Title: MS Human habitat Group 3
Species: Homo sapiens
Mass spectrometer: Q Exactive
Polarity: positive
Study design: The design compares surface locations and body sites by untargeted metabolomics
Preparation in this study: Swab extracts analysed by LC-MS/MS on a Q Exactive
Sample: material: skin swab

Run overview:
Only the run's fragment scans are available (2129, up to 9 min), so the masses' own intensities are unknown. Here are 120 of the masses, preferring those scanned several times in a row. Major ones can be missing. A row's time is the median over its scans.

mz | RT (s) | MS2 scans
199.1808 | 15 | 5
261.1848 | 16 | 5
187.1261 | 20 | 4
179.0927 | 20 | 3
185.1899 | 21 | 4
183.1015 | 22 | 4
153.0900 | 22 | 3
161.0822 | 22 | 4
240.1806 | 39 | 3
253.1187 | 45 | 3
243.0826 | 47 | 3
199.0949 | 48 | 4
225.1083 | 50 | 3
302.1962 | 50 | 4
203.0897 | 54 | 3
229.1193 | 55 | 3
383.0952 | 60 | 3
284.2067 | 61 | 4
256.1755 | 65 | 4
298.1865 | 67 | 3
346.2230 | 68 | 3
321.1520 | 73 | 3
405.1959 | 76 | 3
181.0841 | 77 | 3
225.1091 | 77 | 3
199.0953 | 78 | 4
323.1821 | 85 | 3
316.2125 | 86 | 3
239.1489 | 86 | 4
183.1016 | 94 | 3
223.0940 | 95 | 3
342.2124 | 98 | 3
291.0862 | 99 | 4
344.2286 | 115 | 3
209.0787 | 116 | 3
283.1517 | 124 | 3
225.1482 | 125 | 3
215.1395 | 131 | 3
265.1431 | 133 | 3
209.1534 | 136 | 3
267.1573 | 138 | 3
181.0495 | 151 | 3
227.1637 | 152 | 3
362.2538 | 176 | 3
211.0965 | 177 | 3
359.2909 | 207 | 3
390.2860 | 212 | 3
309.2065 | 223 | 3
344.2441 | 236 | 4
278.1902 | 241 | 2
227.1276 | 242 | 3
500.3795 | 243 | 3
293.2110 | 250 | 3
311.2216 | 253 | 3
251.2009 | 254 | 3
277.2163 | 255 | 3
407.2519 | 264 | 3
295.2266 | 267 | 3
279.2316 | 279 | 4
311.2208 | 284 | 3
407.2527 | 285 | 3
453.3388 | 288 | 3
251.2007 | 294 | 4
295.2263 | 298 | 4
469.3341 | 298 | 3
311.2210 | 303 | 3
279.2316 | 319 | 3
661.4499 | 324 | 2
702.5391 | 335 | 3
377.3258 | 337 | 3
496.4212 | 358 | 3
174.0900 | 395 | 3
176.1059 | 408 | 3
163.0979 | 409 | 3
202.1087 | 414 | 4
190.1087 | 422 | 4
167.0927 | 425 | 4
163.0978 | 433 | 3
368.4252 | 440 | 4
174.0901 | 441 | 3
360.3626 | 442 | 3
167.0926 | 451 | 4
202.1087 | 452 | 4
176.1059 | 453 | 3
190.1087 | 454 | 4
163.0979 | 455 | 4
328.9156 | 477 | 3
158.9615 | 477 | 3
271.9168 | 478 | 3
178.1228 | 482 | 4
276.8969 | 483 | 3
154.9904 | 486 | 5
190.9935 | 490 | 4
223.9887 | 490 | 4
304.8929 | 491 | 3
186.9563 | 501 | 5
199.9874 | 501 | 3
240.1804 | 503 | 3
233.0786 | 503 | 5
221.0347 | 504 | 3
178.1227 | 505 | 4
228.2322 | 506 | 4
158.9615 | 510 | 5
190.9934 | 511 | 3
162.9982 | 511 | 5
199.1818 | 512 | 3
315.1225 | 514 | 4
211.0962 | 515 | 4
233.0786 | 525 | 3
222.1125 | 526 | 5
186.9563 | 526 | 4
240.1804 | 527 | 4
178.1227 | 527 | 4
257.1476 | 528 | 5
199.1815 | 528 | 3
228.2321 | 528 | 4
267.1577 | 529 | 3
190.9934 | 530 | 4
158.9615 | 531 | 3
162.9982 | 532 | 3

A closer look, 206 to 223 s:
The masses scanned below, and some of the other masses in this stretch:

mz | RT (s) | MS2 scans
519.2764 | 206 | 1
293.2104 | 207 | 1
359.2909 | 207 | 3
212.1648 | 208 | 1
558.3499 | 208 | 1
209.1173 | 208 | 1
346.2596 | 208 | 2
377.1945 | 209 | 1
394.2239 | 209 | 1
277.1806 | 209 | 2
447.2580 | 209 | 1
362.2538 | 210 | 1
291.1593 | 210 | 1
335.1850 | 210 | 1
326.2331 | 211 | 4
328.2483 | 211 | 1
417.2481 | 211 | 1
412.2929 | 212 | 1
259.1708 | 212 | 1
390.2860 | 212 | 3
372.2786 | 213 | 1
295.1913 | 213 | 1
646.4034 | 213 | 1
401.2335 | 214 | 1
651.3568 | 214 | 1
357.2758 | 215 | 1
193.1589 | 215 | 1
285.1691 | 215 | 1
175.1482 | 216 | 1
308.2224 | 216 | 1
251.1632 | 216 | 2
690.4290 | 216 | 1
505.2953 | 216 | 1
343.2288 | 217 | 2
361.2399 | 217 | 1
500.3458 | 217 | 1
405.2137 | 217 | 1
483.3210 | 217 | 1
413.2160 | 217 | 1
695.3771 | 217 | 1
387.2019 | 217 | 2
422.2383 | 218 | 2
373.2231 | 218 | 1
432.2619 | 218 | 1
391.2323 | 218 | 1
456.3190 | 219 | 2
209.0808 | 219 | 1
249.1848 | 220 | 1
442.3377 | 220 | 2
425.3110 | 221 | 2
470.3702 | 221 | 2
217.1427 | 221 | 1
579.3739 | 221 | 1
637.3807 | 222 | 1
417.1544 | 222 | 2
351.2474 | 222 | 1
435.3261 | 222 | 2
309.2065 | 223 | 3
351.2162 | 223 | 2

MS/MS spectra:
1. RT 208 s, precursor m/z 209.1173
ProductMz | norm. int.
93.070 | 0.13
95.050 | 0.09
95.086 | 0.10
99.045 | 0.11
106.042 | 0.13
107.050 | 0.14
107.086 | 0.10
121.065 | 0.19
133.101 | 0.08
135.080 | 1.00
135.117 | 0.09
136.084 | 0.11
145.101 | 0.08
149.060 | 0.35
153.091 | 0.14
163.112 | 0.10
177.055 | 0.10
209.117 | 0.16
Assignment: The ion is C12H17O3+.
Annotated peaks: 93.070 = C7H9+; 95.050 = C6H7O+; 95.086 = C7H11+; 99.045 = C5H7O2+; 106.042 = C7H6O+•; 107.050 = C7H7O+; 107.086 = C8H11+; 121.065 = C8H9O+; 135.080 = C9H11O+; 135.117 = C10H15+; 145.101 = C11H13+; 149.060 = C9H9O2+; 153.091 = C9H13O2+; 163.112 = C11H15O+; 209.117 = precursor

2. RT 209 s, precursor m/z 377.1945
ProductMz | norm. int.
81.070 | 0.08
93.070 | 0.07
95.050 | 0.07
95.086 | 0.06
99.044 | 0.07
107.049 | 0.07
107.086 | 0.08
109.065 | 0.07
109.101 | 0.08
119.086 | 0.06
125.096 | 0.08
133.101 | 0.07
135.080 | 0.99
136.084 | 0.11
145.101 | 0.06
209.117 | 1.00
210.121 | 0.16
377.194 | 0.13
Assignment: Tentatively Bisphenol A bis(2,3-dihydroxypropyl) ether, CC(C)(c1ccc(OCC(O)CO)cc1)c1ccc(OCC(O)CO)cc1 (C21H28O6, [M+H]+).
Chance of each structure for C21H28O6 [M+H]+: 53% Bisphenol A bis(2,3-dihydroxypropyl) ether, CC(C)(c1ccc(OCC(O)CO)cc1)c1ccc(OCC(O)CO)cc1; 4% CC(C)(c1ccccc1OCC(O)CO)c1ccccc1OCC(O)CO; 43% not listed
Annotated peaks: 81.070 = C6H9+; 93.070 = C7H9+; 95.050 = C6H7O+; 95.086 = C7H11+; 99.044 = C5H7O2+; 107.049 = C7H7O+; 107.086 = C8H11+; 109.065 = C7H9O+; 109.101 = C8H13+; 119.086 = C9H11+; 125.096 = C8H13O+; 135.080 = C9H11O+; 145.101 = C11H13+; 209.117 = C12H17O3+; 377.194 = precursor

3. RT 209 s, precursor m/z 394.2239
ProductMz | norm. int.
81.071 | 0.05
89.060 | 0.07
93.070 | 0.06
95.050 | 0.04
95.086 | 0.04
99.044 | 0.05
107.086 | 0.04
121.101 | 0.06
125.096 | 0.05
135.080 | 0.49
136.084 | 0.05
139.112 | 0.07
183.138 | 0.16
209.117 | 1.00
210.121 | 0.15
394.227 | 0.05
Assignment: Tentatively Bisphenol A bis(2,3-dihydroxypropyl) ether, CC(C)(c1ccc(OCC(O)CO)cc1)c1ccc(OCC(O)CO)cc1 (C21H28O6, [M+NH4]+). Class: Benzene and substituted derivatives.
Chance of each structure for C21H28O6 [M+NH4]+: 61% Bisphenol A bis(2,3-dihydroxypropyl) ether, CC(C)(c1ccc(OCC(O)CO)cc1)c1ccc(OCC(O)CO)cc1; 5% CC(C)(c1ccccc1OCC(O)CO)c1ccccc1OCC(O)CO; 34% not listed
Annotated peaks: 81.071 = C6H9+; 93.070 = C7H9+; 95.050 = C6H7O+; 95.086 = C7H11+; 99.044 = C5H7O2+; 107.086 = C8H11+; 121.101 = C9H13+; 125.096 = C8H13O+; 135.080 = C9H11O+; 139.112 = C9H15O+; 183.138 = C11H19O2+; 209.117 = C12H17O3+; 394.227 = precursor

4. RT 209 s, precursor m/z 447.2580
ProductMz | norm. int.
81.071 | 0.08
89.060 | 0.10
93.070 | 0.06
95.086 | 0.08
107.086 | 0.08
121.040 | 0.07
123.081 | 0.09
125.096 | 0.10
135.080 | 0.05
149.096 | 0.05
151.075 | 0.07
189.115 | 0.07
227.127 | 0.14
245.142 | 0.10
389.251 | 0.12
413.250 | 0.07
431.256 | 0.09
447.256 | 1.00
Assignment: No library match. Formula: undetermined. Small ions: 107.086 C8H11+, 95.086 C7H11+, 93.070 C7H9+, 89.060 C4H9O2+, 81.071 C6H9+.

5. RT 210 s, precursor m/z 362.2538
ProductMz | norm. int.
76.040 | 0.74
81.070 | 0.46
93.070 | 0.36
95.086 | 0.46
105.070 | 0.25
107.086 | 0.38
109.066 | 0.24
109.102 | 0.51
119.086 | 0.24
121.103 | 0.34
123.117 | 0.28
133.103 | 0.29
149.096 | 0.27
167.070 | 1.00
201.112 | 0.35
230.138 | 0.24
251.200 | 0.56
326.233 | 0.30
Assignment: Ion C18H36NO6+, likely [M+H]+ of C18H35NO6; structure open.
Chance of each structure for C18H35NO6 [M+H]+: 19% O=C(O)CNC(=O)CCCCCCCC(O)C(O)CCCCCCO (in silico); 81% not listed
Annotated peaks: 76.040 = C2H6NO2+; 81.070 = C6H9+; 93.070 = C7H9+; 95.086 = C7H11+; 105.070 = C8H9+; 107.086 = C8H11+; 109.102 = C8H13+; 119.086 = C9H11+; 123.117 = C9H15+; 149.096 = C10H13O+; 167.070 = C9H11O3+; 201.112 = C10H17O4+; 230.138 = C11H20NO4+; 251.200 = C16H27O2+; 326.233 = C18H32NO4+

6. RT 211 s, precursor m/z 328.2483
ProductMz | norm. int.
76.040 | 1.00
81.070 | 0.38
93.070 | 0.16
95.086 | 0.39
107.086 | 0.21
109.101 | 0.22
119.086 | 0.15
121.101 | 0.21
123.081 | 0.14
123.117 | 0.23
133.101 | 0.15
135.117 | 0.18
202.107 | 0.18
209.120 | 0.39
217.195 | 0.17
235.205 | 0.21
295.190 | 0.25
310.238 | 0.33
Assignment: Likely the lipid FA 16:1;O amide of glycine (C18H33NO4, [M+H]+).
Annotated peaks: 76.040 = C2H6NO2+; 81.070 = C6H9+; 93.070 = C7H9+; 95.086 = C7H11+; 107.086 = C8H11+; 109.101 = C8H13+; 119.086 = C9H11+; 121.101 = C9H13+; 123.117 = C9H15+; 135.117 = C10H15+; 202.107 = C9H16NO4+; 217.195 = C16H25+; 235.205 = C16H27O+; 310.238 = C18H32NO3+

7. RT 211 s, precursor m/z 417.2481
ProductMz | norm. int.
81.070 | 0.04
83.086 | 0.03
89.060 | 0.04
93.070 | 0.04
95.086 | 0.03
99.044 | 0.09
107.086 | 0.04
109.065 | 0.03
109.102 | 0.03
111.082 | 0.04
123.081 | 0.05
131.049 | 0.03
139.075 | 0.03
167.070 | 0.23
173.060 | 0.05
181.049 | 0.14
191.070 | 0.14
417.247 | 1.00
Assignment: Tentative composition C19H38NaO8+. This ion alone may not settle the call.
Annotated peaks: 81.070 = C6H9+; 83.086 = C6H11+; 89.060 = C4H9O2+; 93.070 = C7H9+; 95.086 = C7H11+; 99.044 = C5H7O2+; 107.086 = C8H11+; 109.065 = C7H9O+; 109.102 = C8H13+; 131.049 = C9H7O+; 139.075 = C8H11O2+; 167.070 = C9H11O3+; 173.060 = C11H9O2+; 181.049 = C9H9O4+; 191.070 = C11H11O3+; 417.247 = precursor

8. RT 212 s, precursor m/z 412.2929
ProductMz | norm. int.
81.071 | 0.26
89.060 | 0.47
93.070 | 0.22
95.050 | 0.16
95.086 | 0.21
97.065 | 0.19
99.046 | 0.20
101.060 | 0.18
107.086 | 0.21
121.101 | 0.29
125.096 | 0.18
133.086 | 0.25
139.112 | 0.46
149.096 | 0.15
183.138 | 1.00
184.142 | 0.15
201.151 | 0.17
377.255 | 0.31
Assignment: Ion C19H42NO8+, likely [M+NH4]+ of C19H38O8; structure open.
Annotated peaks: 81.071 = C6H9+; 89.060 = C4H9O2+; 93.070 = C7H9+; 95.050 = C6H7O+; 95.086 = C7H11+; 97.065 = C6H9O+; 101.060 = C5H9O2+; 107.086 = C8H11+; 121.101 = C9H13+; 125.096 = C8H13O+; 139.112 = C9H15O+; 149.096 = C10H13O+; 183.138 = C11H19O2+; 201.151 = C14H19N+•; 377.255 = C19H37O7+

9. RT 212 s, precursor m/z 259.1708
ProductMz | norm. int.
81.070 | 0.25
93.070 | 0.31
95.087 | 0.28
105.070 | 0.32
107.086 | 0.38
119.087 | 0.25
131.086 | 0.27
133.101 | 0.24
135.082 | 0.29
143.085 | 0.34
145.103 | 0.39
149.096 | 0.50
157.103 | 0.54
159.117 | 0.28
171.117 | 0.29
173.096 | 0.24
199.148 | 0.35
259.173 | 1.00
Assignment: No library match. Formula: undetermined. Small ions: 171.117 C13H15+, 159.117 C12H15+, 143.085 C11H11+, 131.086 C10H11+, 107.086 C8H11+, 105.070 C8H9+, 93.070 C7H9+, 81.070 C6H9+.

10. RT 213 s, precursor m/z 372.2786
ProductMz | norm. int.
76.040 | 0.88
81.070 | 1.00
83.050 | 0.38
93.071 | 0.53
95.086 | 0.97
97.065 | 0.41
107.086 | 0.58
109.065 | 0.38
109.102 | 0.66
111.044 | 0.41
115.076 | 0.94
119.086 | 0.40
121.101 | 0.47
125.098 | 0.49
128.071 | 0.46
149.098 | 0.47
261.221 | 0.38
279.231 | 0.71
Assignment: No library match. Formula: undetermined. Small ions: 128.071 C6H10NO2+, 121.101 C9H13+, 119.086 C9H11+, 115.076 C6H11O2+, 111.044 C6H7O2+, 109.102 C8H13+, 109.065 C7H9O+, 107.086 C8H11+, 97.065 C6H9O+, 95.086 C7H11+, 83.050 C5H7O+, 81.070 C6H9+, 76.040 C2H6NO2+.

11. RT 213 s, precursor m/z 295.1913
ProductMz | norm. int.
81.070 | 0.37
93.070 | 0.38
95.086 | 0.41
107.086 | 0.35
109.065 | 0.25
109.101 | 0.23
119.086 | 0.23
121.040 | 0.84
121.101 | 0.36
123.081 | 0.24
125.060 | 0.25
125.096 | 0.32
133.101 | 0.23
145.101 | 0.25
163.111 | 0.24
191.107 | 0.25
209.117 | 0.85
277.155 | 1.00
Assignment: The ion is C17H27O4+.
Annotated peaks: 81.070 = C6H9+; 93.070 = C7H9+; 95.086 = C7H11+; 107.086 = C8H11+; 109.065 = C7H9O+; 109.101 = C8H13+; 119.086 = C9H11+; 121.101 = C9H13+; 125.060 = C7H9O2+; 125.096 = C8H13O+; 145.101 = C11H13+; 163.111 = C11H15O+; 191.107 = C12H15O2+; 209.117 = C12H17O3+

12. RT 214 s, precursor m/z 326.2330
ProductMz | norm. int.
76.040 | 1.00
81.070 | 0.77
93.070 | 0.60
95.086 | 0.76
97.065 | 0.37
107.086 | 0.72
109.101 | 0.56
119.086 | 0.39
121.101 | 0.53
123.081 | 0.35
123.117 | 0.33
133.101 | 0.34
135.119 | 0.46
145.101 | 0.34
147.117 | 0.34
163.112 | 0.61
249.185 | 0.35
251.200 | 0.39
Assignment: Tentative composition C18H32NO4+. This ion alone may not settle the call.
Annotated peaks: 81.070 = C6H9+; 93.070 = C7H9+; 95.086 = C7H11+; 97.065 = C6H9O+; 107.086 = C8H11+; 109.101 = C8H13+; 119.086 = C9H11+; 121.101 = C9H13+; 123.117 = C9H15+; 145.101 = C11H13+; 147.117 = C11H15+; 163.112 = C11H15O+; 249.185 = C16H25O2+; 251.200 = C16H27O2+

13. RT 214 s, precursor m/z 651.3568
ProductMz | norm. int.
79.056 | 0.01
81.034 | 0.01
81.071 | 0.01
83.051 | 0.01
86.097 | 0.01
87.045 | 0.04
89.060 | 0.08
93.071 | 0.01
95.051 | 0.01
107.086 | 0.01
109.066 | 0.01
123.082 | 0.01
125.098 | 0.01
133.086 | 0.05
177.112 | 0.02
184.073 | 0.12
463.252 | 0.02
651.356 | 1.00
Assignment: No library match. Formula: undetermined. Small ions: 107.086 C8H11+, 89.060 C4H9O2+, 87.045 C4H7O2+, 86.097 C5H12N+, 81.071 C6H9+, 81.034 C5H5O+.

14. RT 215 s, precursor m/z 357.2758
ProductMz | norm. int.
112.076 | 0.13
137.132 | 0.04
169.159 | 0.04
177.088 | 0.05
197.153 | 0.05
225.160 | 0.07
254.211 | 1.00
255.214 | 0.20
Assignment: Tentative composition C19H37N2O4+.
Chance of each structure for C19H36N2O4 [M+H]+: 11% CCCCCCCC(=O)CCCC(=O)NCCC[N+](C)(C)CC(=O)[O-] (in silico); 89% not listed
Annotated peaks: 112.076 = C6H10NO+; 137.132 = C10H17+; 169.159 = C11H21O+; 177.088 = C6H13N2O4+; 225.160 = C12H21N2O2+; 254.211 = C15H28NO2+

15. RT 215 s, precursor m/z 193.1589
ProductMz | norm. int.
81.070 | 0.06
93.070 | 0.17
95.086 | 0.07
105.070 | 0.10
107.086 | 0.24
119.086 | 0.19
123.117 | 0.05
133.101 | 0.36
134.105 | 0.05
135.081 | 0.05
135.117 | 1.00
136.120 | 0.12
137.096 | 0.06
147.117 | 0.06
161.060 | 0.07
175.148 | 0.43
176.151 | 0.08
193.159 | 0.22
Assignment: Ion C13H21O+, likely [M+H]+ of C13H20O; structure open.
Chance of each structure for C13H20O [M+H]+: 10% Ionone, CC(=O)C=CC1C(C)=CCCC1(C)C; 5% 1-(3-methyl-6-prop-1-en-2-ylcyclohex-2-en-1-yl)propan-2-one, C=C(C)C1CCC(C)=CC1CC(C)=O; 4% pseudoionone, CC(=O)C=CC=C(C)CCC=C(C)C; 81% not listed
Annotated peaks: 81.070 = C6H9+; 93.070 = C7H9+; 95.086 = C7H11+; 105.070 = C8H9+; 107.086 = C8H11+; 119.086 = C9H11+; 123.117 = C9H15+; 135.081 = C9H11O+; 135.117 = C10H15+; 137.096 = C9H13O+; 147.117 = C11H15+; 175.148 = C13H19+; 193.159 = precursor

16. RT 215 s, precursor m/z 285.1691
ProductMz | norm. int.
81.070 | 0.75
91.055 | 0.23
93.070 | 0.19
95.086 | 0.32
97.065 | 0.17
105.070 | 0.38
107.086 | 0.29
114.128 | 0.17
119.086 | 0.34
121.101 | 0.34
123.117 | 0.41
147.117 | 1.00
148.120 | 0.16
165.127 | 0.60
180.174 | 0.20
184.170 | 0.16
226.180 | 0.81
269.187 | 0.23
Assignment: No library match. Formula: undetermined. Losses from the precursor: C6H10O5 to 123.117. Small ions: 147.117 C11H15+, 123.117 C9H15+, 121.101 C9H13+, 119.086 C9H11+, 114.128 C7H16N+, 107.086 C8H11+, 105.070 C8H9+, 97.065 C6H9O+, 95.086 C7H11+, 93.070 C7H9+, 91.055 C7H7+, 81.070 C6H9+.

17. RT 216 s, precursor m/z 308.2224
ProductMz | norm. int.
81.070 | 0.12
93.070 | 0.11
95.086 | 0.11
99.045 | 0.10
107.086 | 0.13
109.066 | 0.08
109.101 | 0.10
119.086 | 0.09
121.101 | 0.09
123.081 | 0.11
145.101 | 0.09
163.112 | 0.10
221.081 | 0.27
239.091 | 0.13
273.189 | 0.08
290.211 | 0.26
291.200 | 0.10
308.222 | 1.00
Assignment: Tentative composition C18H30NO3+.
Annotated peaks: 81.070 = C6H9+; 93.070 = C7H9+; 95.086 = C7H11+; 99.045 = C5H7O2+; 107.086 = C8H11+; 109.101 = C8H13+; 119.086 = C9H11+; 121.101 = C9H13+; 145.101 = C11H13+; 163.112 = C11H15O+; 290.211 = C18H28NO2+; 308.222 = precursor

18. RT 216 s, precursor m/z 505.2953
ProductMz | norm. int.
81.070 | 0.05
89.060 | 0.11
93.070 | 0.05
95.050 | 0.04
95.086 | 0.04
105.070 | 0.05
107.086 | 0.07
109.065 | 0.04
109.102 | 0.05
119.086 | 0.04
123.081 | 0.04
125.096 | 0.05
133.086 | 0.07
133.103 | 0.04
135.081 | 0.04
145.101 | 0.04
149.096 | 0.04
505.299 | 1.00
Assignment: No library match. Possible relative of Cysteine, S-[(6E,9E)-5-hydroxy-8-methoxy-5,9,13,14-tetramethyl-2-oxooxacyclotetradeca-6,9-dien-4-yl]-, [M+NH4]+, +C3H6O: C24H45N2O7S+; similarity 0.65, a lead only. Formula: undetermined. Small ions: 145.101 C11H13+, 125.096 C8H13O+, 119.086 C9H11+, 109.102 C8H13+, 109.065 C7H9O+, 107.086 C8H11+, 105.070 C8H9+, 95.086 C7H11+, 95.050 C6H7O+, 93.070 C7H9+, 89.060 C4H9O2+, 81.070 C6H9+.

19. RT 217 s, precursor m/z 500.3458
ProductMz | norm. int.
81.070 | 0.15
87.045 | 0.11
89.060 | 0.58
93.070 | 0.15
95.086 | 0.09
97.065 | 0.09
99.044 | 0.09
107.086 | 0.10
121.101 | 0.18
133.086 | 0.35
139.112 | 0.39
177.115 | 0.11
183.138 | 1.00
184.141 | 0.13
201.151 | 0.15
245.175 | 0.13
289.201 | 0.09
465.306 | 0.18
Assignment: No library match. Formula: undetermined. Small ions: 121.101 C9H13+, 107.086 C8H11+, 99.044 C5H7O2+, 97.065 C6H9O+, 95.086 C7H11+, 93.070 C7H9+, 89.060 C4H9O2+, 87.045 C4H7O2+, 81.070 C6H9+.

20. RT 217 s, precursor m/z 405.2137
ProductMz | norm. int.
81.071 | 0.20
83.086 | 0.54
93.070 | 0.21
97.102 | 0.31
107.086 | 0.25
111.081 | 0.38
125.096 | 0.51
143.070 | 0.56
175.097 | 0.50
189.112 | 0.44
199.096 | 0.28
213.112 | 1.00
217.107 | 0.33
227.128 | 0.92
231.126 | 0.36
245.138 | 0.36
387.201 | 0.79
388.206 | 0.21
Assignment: Tentative composition C19H33O9+.
Annotated peaks: 81.071 = C6H9+; 83.086 = C6H11+; 93.070 = C7H9+; 97.102 = C7H13+; 107.086 = C8H11+; 111.081 = C7H11O+; 125.096 = C8H13O+; 143.070 = C7H11O3+; 175.097 = C8H15O4+; 189.112 = C9H17O4+; 199.096 = C10H15O4+; 213.112 = C11H17O4+; 217.107 = C10H17O5+; 227.128 = C12H19O4+; 245.138 = C12H21O5+; 387.201 = C19H31O8+

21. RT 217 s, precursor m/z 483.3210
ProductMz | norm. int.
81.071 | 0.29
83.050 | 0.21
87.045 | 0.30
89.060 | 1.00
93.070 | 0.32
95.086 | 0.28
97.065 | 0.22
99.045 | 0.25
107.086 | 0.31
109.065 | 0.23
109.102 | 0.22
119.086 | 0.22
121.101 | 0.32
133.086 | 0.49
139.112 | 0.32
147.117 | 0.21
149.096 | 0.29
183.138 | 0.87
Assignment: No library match. Formula: undetermined. Small ions: 147.117 C11H15+, 121.101 C9H13+, 119.086 C9H11+, 109.102 C8H13+, 109.065 C7H9O+, 107.086 C8H11+, 99.045 C5H7O2+, 97.065 C6H9O+, 95.086 C7H11+, 93.070 C7H9+, 89.060 C4H9O2+, 87.045 C4H7O2+, 83.050 C5H7O+, 81.071 C6H9+.

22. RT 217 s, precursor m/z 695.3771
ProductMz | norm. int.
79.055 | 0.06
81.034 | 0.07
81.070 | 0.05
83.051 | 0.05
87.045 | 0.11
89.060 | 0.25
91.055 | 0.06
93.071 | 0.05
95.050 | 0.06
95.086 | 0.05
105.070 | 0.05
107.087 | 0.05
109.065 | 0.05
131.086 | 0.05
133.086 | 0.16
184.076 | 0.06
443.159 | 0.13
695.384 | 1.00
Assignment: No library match. Formula: undetermined. Small ions: 131.086 C10H11+, 109.065 C7H9O+, 105.070 C8H9+, 95.086 C7H11+, 95.050 C6H7O+, 93.071 C7H9+, 91.055 C7H7+, 89.060 C4H9O2+, 87.045 C4H7O2+, 81.070 C6H9+, 81.034 C5H5O+, 79.055 C6H7+.

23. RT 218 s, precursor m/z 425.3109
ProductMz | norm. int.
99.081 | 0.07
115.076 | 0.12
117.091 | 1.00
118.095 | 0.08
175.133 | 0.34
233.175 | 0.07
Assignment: Tentatively PPG (7), CC(O)COC(C)COC(C)COC(C)COC(C)COC(C)COC(C)CO (C21H44O8, [M+H]+).
Chance of each structure for C21H44O8 [M+H]+: 69% PPG (7), CC(O)COC(C)COC(C)COC(C)COC(C)COC(C)COC(C)CO; 7% CC(O)COCC(C)OCC(C)OCC(C)OCC(C)OCC(C)OCC(C)O; 6% OCCCOCCCOCCCOCCCOCCCOCCCOCCCO; 18% not listed
Annotated peaks: 99.081 = C6H11O+; 115.076 = C6H11O2+; 117.091 = C6H13O2+; 175.133 = C9H19O3+; 233.175 = C12H25O4+

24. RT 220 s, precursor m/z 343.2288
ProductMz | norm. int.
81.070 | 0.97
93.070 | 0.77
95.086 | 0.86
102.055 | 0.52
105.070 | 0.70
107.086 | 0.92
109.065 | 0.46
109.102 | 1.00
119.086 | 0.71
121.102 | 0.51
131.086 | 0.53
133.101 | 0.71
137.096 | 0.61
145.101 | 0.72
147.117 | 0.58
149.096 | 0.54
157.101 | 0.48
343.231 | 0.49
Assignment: The ion is C22H31O3+.
Chance of each structure: 47% Iloprost, CC#CCC(C)C(O)C=CC1C(O)CC2CC(=CCCCC(=O)O)CC21 as [M+H-H2O]+; 3% CCC1OC1CC=CCC=CCC=CCC=CC=CC1CCC(=O)O1 as [M+H]+; 50% not listed
Annotated peaks: 81.070 = C6H9+; 93.070 = C7H9+; 95.086 = C7H11+; 105.070 = C8H9+; 107.086 = C8H11+; 109.065 = C7H9O+; 109.102 = C8H13+; 119.086 = C9H11+; 121.102 = C9H13+; 131.086 = C10H11+; 137.096 = C9H13O+; 145.101 = C11H13+; 147.117 = C11H15+; 149.096 = C10H13O+; 157.101 = C12H13+; 343.231 = precursor

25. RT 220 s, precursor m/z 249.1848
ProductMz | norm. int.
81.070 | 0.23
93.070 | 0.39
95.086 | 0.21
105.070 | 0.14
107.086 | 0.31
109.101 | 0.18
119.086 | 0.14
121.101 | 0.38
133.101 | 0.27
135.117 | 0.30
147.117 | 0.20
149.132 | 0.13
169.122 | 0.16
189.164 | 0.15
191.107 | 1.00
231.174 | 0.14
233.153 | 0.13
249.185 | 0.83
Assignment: The ion is C16H25O2+.
Annotated peaks: 81.070 = C6H9+; 93.070 = C7H9+; 95.086 = C7H11+; 105.070 = C8H9+; 107.086 = C8H11+; 109.101 = C8H13+; 119.086 = C9H11+; 121.101 = C9H13+; 135.117 = C10H15+; 147.117 = C11H15+; 149.132 = C11H17+; 169.122 = C10H17O2+; 189.164 = C14H21+; 191.107 = C12H15O2+; 231.174 = C16H23O+; 233.153 = C15H21O2+; 249.185 = precursor

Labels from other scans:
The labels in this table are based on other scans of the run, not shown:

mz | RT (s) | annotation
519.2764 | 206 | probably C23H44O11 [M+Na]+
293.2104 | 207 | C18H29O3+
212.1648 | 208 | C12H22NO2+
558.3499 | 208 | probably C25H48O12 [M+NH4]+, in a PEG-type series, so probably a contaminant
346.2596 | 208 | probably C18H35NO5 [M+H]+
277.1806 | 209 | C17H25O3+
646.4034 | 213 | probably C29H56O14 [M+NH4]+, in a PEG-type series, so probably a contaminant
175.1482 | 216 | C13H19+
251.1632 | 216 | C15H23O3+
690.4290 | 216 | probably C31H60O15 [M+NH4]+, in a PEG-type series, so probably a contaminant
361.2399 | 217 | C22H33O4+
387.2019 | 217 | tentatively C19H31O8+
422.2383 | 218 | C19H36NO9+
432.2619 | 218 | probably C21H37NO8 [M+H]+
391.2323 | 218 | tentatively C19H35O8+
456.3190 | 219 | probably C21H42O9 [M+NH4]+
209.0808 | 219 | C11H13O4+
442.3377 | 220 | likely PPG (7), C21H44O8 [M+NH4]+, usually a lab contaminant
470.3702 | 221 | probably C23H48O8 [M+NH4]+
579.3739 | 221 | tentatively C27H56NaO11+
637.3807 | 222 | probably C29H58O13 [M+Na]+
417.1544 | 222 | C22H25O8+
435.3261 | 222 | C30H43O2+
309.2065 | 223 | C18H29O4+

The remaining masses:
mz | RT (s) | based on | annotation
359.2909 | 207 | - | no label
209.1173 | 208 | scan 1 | C12H17O3+
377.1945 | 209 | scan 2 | tentatively Bisphenol A bis(2,3-dihydroxypropyl) ether, C21H28O6 [M+H]+, usually a lab contaminant
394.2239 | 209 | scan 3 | tentatively Bisphenol A bis(2,3-dihydroxypropyl) ether, C21H28O6 [M+NH4]+, usually a lab contaminant
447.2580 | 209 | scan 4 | no label
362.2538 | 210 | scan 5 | probably C18H35NO6 [M+H]+
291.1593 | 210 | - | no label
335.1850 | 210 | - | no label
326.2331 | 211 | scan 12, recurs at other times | tentatively C18H32NO4+ (perhaps background, or a peak's tail)
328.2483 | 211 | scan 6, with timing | likely FA 16:1;O amide of glycine, C18H33NO4 [M+H]+, though it may just be [M+H-H2O]+ of the molecule that gives 346.2596 (C18H35NO5)
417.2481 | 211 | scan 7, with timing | probably [M+Na]+ of the molecule that gives 412.2929 (C19H38O8)
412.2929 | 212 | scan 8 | probably C19H38O8 [M+NH4]+
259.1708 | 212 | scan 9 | no label
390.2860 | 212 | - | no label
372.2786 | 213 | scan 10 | no label
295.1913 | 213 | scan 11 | C17H27O4+
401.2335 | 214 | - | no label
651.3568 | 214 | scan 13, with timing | probably [M+Na]+ of the molecule that gives 646.4034 (C29H56O14), in a PEG-type series, so probably a contaminant
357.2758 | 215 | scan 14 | tentatively C19H37N2O4+
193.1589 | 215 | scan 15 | probably C13H20O [M+H]+
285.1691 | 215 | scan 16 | no label
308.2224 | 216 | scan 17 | tentatively C18H30NO3+
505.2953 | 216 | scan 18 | no label
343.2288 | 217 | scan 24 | C22H31O3+
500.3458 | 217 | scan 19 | no label
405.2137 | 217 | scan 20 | tentatively C19H33O9+
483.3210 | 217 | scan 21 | no label
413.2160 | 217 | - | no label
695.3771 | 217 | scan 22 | no label
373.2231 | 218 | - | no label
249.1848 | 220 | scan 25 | C16H25O2+
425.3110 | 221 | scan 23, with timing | probably [M+H]+ of the molecule that gives 442.3377 (likely PPG (7)), usually a lab contaminant
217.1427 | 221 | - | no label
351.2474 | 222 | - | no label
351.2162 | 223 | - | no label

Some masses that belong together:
- At 212 s, 2 masses probably come from one molecule, C19H38O8: 412.2929 [M+NH4]+ and 417.2481 [M+Na]+.
- At 213 s, 2 masses probably come from one molecule, C29H56O14, in a PEG-type series, so probably a contaminant: 646.4034 [M+NH4]+ and 651.3568 [M+Na]+.
- At 220 s, 2 masses probably come from one molecule, likely PPG (7) (C21H44O8), usually a lab contaminant: 442.3377 [M+NH4]+ and 425.3110 [M+H]+.